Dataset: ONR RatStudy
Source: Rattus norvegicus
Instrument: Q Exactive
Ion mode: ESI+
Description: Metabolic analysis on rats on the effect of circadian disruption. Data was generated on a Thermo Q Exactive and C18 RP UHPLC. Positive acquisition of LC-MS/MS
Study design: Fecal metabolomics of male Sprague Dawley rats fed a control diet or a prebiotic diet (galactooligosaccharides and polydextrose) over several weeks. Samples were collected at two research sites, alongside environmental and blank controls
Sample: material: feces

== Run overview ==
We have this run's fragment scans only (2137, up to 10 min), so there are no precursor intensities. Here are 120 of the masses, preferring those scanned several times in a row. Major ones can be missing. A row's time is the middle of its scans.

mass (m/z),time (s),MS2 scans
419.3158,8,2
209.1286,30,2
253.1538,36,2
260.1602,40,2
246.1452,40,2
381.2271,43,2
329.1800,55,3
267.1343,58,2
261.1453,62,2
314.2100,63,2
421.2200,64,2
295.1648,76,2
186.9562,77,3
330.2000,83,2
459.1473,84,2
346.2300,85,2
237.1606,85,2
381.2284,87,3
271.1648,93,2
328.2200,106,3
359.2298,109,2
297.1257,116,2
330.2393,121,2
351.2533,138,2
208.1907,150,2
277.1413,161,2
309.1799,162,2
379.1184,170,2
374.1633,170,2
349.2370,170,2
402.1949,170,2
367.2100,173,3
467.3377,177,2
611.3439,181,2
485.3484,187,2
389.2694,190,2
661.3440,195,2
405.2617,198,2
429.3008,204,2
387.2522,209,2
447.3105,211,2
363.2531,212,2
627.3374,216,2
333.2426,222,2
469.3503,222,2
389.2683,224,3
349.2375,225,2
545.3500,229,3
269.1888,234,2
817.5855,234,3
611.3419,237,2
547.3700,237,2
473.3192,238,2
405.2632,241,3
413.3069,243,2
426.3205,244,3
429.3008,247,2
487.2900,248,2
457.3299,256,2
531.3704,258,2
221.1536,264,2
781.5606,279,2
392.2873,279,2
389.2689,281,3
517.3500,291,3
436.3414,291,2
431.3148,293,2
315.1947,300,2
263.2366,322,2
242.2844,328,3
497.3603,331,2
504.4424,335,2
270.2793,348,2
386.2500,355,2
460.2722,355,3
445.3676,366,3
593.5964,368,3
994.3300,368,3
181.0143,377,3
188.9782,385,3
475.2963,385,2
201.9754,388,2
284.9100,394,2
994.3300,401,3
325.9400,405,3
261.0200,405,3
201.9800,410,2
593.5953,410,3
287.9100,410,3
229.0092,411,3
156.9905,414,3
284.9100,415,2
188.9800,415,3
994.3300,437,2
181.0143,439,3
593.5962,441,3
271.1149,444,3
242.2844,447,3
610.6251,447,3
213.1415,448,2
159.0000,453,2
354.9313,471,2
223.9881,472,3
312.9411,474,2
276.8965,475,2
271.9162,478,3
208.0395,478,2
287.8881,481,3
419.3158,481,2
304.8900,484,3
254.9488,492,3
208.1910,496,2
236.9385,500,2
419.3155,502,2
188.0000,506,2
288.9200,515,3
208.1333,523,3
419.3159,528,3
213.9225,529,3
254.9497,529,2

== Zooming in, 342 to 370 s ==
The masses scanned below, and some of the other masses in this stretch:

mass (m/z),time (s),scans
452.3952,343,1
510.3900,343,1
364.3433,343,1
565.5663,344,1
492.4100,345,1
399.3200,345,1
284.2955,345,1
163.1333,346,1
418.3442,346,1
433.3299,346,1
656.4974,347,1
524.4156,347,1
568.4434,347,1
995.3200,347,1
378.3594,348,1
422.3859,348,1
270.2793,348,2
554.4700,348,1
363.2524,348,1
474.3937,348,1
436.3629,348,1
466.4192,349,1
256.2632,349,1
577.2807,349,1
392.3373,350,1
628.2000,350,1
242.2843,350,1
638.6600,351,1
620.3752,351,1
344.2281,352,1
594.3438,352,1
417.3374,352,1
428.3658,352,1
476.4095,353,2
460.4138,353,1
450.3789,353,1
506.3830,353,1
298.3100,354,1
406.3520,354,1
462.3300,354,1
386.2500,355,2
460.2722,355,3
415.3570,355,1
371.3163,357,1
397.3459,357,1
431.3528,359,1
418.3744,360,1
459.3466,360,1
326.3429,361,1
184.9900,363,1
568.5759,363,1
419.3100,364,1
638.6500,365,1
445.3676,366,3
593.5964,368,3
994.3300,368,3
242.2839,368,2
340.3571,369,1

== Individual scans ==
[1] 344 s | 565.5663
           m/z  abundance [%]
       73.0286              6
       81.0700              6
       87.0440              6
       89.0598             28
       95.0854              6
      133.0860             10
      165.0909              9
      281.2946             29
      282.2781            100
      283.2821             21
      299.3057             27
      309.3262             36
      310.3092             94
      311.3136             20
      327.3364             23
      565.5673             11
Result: Likely N-[2-(hexadecanoylamino)ethyl]octadecanamide, CCCCCCCCCCCCCCCCCC(=O)NCCNC(=O)CCCCCCCCCCCCCCC or a close isomer (C36H72N2O2, [M+H]+). Estimated probability 0.72.
Annotated peaks: 565.5673 precursor; 327.3364 C20H43N2O+; 310.3092 C20H40NO+; 309.3262 C20H41N2+; 299.3057 C18H39N2O+; 282.2781 C18H36NO+; 281.2946 C18H37N2+; 165.0909 C10H13O2+; 95.0854 C7H11+; 87.0440 C4H7O2+; 81.0700 C6H9+; 73.0286 C3H5O2+

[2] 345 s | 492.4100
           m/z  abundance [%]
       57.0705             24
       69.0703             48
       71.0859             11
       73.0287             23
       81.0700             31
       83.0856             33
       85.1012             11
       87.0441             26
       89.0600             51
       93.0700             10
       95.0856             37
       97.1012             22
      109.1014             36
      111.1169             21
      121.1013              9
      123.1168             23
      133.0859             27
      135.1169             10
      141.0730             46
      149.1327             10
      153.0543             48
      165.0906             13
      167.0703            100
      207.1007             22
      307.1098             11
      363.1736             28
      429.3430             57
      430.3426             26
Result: By mass alone: 149.1327 C11H17+, 135.1169 C10H15+, 123.1168 C9H15+, 121.1013 C9H13+, 111.1169 C8H15+, 109.1014 C8H13+, 97.1012 C7H13+, 95.0856 C7H11+, 93.0700 C7H9+, 89.0600 C4H9O2+, 87.0441 C4H7O2+, 85.1012 C6H13+, 83.0856 C6H11+, 81.0700 C6H9+, 73.0287 C3H5O2+, 71.0859 C5H11+, 69.0703 C5H9+, 57.0705 C4H9+. Possible markers: 89.0600 (polyethylene glycol unit). Formula: undetermined. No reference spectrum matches.

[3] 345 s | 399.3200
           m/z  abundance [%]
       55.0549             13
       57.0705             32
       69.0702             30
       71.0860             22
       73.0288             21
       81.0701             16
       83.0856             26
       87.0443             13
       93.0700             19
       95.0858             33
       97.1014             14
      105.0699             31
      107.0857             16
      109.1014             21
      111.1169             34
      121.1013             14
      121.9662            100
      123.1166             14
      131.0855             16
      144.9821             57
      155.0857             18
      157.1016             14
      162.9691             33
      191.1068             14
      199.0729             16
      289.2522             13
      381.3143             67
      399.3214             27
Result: By mass alone: 157.1016 C12H13+, 155.0857 C12H11+, 131.0855 C10H11+, 123.1166 C9H15+, 121.1013 C9H13+, 111.1169 C8H15+, 109.1014 C8H13+, 107.0857 C8H11+, 105.0699 C8H9+, 97.1014 C7H13+, 95.0858 C7H11+, 93.0700 C7H9+, 87.0443 C4H7O2+, 83.0856 C6H11+, 81.0701 C6H9+, 73.0288 C3H5O2+, 71.0860 C5H11+, 69.0702 C5H9+, 57.0705 C4H9+, 55.0549 C4H7+. Formula: undetermined. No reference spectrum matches.

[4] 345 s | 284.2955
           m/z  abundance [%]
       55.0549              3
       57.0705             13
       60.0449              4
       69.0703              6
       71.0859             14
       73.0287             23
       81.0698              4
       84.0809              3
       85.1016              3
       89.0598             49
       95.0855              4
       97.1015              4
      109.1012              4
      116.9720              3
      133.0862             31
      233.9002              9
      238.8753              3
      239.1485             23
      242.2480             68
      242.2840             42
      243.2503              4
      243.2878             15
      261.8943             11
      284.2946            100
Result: Composition C18H38NO+; not identified further. Possibly formed in the source.

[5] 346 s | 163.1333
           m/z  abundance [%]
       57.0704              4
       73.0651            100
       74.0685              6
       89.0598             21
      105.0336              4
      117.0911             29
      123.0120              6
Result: [M+H]+ of C8H18O3, probably Diethylene glycol diethyl ether, CCOCCOCCOCC. Estimated probability 0.80. Class: Organooxygen compounds.
Ranked candidates for C8H18O3 [M+H]+: Diethylene glycol diethyl ether, CCOCCOCCOCC 80%; none of these 20%
Annotated peaks: 117.0911 C6H13O2+ (loss of C2H6O); 89.0598 C4H9O2+ (piece *OCCOCC); 73.0651 C4H9O+ (piece *CCOCC); 57.0704 C4H9+

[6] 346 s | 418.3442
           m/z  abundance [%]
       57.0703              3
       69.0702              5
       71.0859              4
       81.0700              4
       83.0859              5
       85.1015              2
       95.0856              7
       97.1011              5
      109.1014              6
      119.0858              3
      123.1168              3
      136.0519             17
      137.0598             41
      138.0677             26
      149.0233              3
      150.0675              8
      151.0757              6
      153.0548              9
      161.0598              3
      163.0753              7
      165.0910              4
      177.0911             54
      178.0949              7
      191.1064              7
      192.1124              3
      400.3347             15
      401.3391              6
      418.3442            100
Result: Precursor loses H2O to 400.3347. By mass alone: 123.1168 C9H15+, 119.0858 C9H11+, 109.1014 C8H13+, 97.1011 C7H13+, 95.0856 C7H11+, 83.0859 C6H11+, 81.0700 C6H9+, 71.0859 C5H11+, 69.0702 C5H9+, 57.0703 C4H9+. Tentative formulas, best first: C23H49NO3P+, score 0.36; C25H44N3O2+, score 0.09. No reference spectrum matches.

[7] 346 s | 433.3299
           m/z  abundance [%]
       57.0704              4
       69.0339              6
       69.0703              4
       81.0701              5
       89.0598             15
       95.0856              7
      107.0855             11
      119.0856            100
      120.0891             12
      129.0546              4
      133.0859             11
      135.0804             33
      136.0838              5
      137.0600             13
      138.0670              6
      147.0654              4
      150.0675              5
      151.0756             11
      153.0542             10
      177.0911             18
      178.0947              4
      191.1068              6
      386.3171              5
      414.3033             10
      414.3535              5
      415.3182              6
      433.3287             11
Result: Ion formula probably C27H45O4+. A better scan would help confirm this. Estimated probability 0.87.
Annotated peaks: 433.3287 precursor; 415.3182 C27H43O3+ (loss of H2O); 191.1068 C12H15O2+; 177.0911 C11H13O2+; 153.0542 C8H9O3+; 151.0756 C9H11O2+; 147.0654 C6H11O4+; 137.0600 C8H9O2+; 135.0804 C9H11O+; 129.0546 C6H9O3+; 119.0856 C9H11+; 107.0855 C8H11+; 95.0856 C7H11+; 81.0701 C6H9+; 69.0703 C5H9+; 69.0339 C4H5O+; 57.0704 C4H9+

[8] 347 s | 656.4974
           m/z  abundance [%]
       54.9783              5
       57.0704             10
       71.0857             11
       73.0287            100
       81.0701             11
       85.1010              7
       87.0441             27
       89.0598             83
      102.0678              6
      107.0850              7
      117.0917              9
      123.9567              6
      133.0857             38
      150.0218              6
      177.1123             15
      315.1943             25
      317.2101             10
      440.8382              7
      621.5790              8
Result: C33H70NO11+; most likely C33H66O11 as [M+NH4]+. No structure assigned. A better scan would help confirm this. Estimated probability 0.80.
Ranked candidates for C33H66O11 [M+NH4]+: CCCCCCCCCCCCCOCCOCCOCCOCCOCCOCCOCCOCCOCCC(=O)OC 4%; CCCCCCCCCCCCCOCCOCCOCCOCCOCCOCCOCCOCCOCCOC(C)=O 4%; CCCCCCCCCCOCCOCCOCCOCCOCCOCCOCCOCCOCCC(=O)OC(C)(C)C 3%; none of these 89%
Annotated peaks: 317.2101 C20H29O3+; 315.1943 C20H27O3+; 177.1123 C8H17O4+; 133.0857 C6H13O3+; 117.0917 C6H13O2+; 107.0850 C8H11+; 89.0598 C4H9O2+; 87.0441 C4H7O2+; 85.1010 C6H13+; 81.0701 C6H9+; 73.0287 C3H5O2+; 71.0857 C5H11+; 57.0704 C4H9+

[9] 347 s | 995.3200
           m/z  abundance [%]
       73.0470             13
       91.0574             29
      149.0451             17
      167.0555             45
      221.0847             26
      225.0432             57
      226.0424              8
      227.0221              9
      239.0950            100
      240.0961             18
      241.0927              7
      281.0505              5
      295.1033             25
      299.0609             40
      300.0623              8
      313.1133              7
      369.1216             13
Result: Reads as siloxane background ion. Estimated probability 0.95.

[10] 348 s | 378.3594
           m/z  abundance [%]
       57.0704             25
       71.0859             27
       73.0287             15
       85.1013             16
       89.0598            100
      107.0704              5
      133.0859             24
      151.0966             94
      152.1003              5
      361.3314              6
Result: Likely 2-[2-(2-pentadecoxyethoxy)ethoxy]ethanol, CCCCCCCCCCCCCCCOCCOCCOCCO or a close isomer (C21H44O4, [M+NH4]+). Estimated probability 0.70. Class: Organooxygen compounds.
Annotated peaks: 361.3314 C21H45O4+ (loss of NH3); 151.0966 C6H15O4+; 107.0704 C4H11O3+; 85.1013 C6H13+; 73.0287 C3H5O2+; 71.0859 C5H11+; 57.0704 C4H9+

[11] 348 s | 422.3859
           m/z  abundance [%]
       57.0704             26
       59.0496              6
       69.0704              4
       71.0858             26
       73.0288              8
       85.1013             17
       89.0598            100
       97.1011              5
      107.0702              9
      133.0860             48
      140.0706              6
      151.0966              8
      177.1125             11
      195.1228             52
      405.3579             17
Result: [M+NH4]+ of C23H48O5; a weak lead is 2-[2-[2-(2-pentadecoxyethoxy)ethoxy]ethoxy]ethanol, CCCCCCCCCCCCCCCOCCOCCOCCOCCO or something close to it. Estimated probability 0.70. Class: Organooxygen compounds.
Annotated peaks: 405.3579 C23H49O5+ (loss of NH3); 195.1228 C8H19O5+; 151.0966 C6H15O4+; 107.0702 C4H11O3+; 97.1011 C7H13+; 85.1013 C6H13+; 73.0288 C3H5O2+; 71.0858 C5H11+; 69.0704 C5H9+; 59.0496 C3H7O+; 57.0704 C4H9+

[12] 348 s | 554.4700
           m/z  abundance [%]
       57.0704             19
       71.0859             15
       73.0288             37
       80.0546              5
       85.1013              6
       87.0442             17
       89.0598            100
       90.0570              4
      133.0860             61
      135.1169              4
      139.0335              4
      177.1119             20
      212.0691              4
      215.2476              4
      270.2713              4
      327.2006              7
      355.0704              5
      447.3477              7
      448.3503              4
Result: By mass alone: 89.0598 C4H9O2+, 87.0442 C4H7O2+, 85.1013 C6H13+, 73.0288 C3H5O2+, 71.0859 C5H11+, 57.0704 C4H9+. Possible markers: 89.0598 (polyethylene glycol unit). Formula: undetermined. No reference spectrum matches.

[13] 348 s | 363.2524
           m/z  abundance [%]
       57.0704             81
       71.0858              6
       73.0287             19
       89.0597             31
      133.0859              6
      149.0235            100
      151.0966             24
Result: [M+H]+ of C22H34O4; a weak lead is Diheptyl phthalate, CCCCCCCOC(=O)c1ccccc1C(=O)OCCCCCCC or something close to it. Estimated probability 0.62. Class: Benzene and substituted derivatives.
Annotated peaks: 151.0966 C6H15O4+; 149.0235 C8H5O3+; 73.0287 C3H5O2+; 71.0858 C5H11+; 57.0704 C4H9+

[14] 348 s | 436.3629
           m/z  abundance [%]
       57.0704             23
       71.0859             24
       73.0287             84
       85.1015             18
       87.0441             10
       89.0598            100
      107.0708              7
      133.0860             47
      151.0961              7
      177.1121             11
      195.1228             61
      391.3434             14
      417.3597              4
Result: C23H50NO6+; most likely C23H46O6 as [M+NH4]+. No structure assigned. Estimated probability 0.90. Class: Carboxylic acids and derivatives.
Ranked candidates for C23H46O6 [M+NH4]+: CCCCCCCCCCCCCCOCCOCCOCCOCCOC=O (in silico) 21%; none of these 79%
Annotated peaks: 391.3434 C22H47O5+ (loss of CH3NO); 195.1228 C8H19O5+; 151.0961 C6H15O4+; 107.0708 C4H11O3+; 87.0441 C4H7O2+; 85.1015 C6H13+; 73.0287 C3H5O2+; 71.0859 C5H11+; 57.0704 C4H9+

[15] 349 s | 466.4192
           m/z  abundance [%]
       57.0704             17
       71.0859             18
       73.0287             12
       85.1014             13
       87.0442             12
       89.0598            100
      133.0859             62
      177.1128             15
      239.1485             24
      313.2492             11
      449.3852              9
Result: By mass alone: 89.0598 C4H9O2+, 87.0442 C4H7O2+, 85.1014 C6H13+, 73.0287 C3H5O2+, 71.0859 C5H11+, 57.0704 C4H9+. Possible markers: 89.0598 (polyethylene glycol unit). Formula: undetermined. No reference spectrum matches.

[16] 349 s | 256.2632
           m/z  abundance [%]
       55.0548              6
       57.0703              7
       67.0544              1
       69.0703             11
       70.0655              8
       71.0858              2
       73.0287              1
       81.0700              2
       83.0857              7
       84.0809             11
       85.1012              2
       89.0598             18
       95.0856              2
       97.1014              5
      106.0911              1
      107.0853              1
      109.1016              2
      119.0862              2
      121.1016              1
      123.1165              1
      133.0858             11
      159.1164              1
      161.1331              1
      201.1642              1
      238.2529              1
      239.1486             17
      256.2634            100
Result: C16H34NO+; most likely C16H33NO as [M+H]+. No structure assigned. Estimated probability 0.70.
Annotated peaks: 256.2634 precursor; 238.2529 C16H32N+ (loss of H2O); 123.1165 C9H15+; 121.1016 C9H13+; 109.1016 C8H13+; 107.0853 C8H11+; 97.1014 C7H13+; 95.0856 C7H11+; 85.1012 C6H13+; 84.0809 C5H10N+; 83.0857 C6H11+; 81.0700 C6H9+; 71.0858 C5H11+; 70.0655 C4H8N+; 69.0703 C5H9+; 67.0544 C5H7+; 57.0703 C4H9+; 55.0548 C4H7+

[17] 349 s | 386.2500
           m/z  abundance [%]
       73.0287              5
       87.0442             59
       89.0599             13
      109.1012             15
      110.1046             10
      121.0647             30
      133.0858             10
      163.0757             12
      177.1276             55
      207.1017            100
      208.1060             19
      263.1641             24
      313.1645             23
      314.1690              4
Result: By mass alone: 109.1012 C8H13+, 89.0599 C4H9O2+, 87.0442 C4H7O2+. Formula: undetermined. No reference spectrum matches.

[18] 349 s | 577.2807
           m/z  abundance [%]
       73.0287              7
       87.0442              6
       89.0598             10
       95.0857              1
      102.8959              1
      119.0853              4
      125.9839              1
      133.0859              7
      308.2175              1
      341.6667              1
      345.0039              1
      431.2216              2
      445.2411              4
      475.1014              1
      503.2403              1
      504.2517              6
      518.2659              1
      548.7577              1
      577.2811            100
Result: Precursor loses C5H8O4 to 445.2411, C6H10O4 to 431.2216. By mass alone: 119.0853 C9H11+, 95.0857 C7H11+, 89.0598 C4H9O2+, 87.0442 C4H7O2+, 73.0287 C3H5O2+. Possible markers: 89.0598 (polyethylene glycol unit). Formula: undetermined. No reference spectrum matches.

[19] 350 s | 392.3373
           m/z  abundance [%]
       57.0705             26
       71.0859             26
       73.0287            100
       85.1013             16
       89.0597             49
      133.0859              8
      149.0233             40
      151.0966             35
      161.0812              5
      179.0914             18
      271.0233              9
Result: C21H46NO5+; most likely C21H42O5 as [M+NH4]+. No structure assigned. Estimated probability 0.78.
Ranked candidates for C21H42O5 [M+NH4]+: CCCCCCCCCCCCCCOCCOCCOCCOC=O (in silico) 19%; none of these 81%
Annotated peaks: 179.0914 C7H15O5+; 161.0812 C7H13O4+; 151.0966 C6H15O4+; 85.1013 C6H13+; 73.0287 C3H5O2+; 71.0859 C5H11+; 57.0705 C4H9+

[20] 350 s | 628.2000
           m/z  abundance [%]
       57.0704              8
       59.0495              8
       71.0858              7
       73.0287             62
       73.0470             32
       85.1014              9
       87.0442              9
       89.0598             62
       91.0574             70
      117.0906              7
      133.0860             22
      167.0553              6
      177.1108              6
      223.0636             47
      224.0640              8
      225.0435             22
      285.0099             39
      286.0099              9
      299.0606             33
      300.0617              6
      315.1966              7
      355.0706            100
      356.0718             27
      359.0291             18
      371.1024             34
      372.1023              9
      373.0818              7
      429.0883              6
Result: Reads as siloxane background ion. Estimated probability 0.95.

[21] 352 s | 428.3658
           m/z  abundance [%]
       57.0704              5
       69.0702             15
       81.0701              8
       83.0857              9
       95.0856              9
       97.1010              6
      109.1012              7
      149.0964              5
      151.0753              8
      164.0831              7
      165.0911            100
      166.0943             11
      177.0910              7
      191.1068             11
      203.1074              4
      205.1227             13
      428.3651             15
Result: By mass alone: 109.1012 C8H13+, 97.1010 C7H13+, 95.0856 C7H11+, 83.0857 C6H11+, 81.0701 C6H9+, 69.0702 C5H9+. Tentative formulas, best first: C25H51NO2P+, score 0.31. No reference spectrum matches.

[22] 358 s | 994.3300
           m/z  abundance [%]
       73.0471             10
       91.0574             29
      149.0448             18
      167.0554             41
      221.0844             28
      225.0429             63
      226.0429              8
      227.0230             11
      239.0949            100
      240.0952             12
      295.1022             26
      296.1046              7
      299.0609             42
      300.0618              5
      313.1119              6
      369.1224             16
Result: Reads as siloxane background ion. Estimated probability 0.95.

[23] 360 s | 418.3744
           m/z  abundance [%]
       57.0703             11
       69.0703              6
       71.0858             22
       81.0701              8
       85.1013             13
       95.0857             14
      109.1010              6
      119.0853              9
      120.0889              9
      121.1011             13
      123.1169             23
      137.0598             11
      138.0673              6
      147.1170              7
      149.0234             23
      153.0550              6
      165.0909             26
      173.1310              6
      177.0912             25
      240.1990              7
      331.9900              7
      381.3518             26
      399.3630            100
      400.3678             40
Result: Ion formula probably C28H49O2+. What was isolated is the M+1 isotope of that ion. Estimated probability 0.60.

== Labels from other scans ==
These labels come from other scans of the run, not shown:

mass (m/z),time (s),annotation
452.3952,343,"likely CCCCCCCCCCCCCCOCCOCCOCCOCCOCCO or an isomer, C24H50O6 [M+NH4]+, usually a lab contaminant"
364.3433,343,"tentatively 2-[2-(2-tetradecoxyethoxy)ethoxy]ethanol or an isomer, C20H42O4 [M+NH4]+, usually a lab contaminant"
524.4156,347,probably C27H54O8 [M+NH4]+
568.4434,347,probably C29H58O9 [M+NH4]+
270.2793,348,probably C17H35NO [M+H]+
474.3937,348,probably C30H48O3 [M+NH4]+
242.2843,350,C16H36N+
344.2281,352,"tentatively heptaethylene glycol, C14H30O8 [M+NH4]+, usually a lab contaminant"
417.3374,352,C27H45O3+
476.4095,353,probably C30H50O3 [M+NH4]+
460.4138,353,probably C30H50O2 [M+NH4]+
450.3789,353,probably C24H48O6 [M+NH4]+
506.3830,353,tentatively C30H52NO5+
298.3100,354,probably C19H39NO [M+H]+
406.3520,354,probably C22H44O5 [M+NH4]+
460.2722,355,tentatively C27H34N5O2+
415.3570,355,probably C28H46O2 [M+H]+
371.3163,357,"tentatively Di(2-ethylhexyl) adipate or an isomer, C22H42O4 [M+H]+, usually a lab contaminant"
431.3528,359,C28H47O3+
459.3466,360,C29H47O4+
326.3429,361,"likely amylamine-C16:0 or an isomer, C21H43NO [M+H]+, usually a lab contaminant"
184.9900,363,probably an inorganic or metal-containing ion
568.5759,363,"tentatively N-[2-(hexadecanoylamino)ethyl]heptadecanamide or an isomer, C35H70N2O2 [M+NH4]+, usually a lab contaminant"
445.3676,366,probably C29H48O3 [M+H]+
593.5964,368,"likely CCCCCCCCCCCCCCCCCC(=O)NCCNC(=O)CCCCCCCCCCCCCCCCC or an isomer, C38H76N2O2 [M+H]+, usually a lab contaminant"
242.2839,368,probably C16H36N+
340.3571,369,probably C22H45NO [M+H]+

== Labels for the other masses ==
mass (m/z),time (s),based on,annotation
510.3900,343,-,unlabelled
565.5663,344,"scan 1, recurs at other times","likely N-[2-(hexadecanoylamino)ethyl]octadecanamide or an isomer, C36H72N2O2 [M+H]+, usually a lab contaminant (perhaps background, or a peak's tail)"
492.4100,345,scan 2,unlabelled
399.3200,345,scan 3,unlabelled
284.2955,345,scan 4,probably C18H38NO+
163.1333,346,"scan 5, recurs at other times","likely Diethylene glycol diethyl ether, C8H18O3 [M+H]+, usually a lab contaminant (perhaps background, or a peak's tail)"
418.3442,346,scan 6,unlabelled
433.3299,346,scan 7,tentatively C27H45O4+
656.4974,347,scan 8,probably C33H66O11 [M+NH4]+
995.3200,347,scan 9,probably a siloxane background ion
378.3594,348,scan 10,"likely 2-[2-(2-pentadecoxyethoxy)ethoxy]ethanol or an isomer, C21H44O4 [M+NH4]+, usually a lab contaminant"
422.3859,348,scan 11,"tentatively 2-[2-[2-(2-pentadecoxyethoxy)ethoxy]ethoxy]ethanol or an isomer, C23H48O5 [M+NH4]+, usually a lab contaminant"
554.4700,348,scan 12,unlabelled
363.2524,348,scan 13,"tentatively Diheptyl phthalate or an isomer, C22H34O4 [M+H]+, usually a lab contaminant"
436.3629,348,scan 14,probably C23H46O6 [M+NH4]+
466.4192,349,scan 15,unlabelled
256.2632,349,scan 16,probably C16H33NO [M+H]+
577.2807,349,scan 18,unlabelled
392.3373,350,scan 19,probably C21H42O5 [M+NH4]+
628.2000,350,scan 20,probably a siloxane background ion
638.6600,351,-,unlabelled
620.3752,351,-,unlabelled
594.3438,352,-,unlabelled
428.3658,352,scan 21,unlabelled
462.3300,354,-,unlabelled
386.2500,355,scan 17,unlabelled
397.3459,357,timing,probably [M+H-H2O]+ of the molecule that gives 415.3570 (C28H46O2)
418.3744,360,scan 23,perhaps an isotope peak of C28H49O2+
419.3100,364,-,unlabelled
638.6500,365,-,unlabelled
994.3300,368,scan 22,probably a siloxane background ion

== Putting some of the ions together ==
- At 355 s, 2 masses probably come from one molecule, C28H46O2: 415.3570 [M+H]+ and 397.3459 [M+H-H2O]+.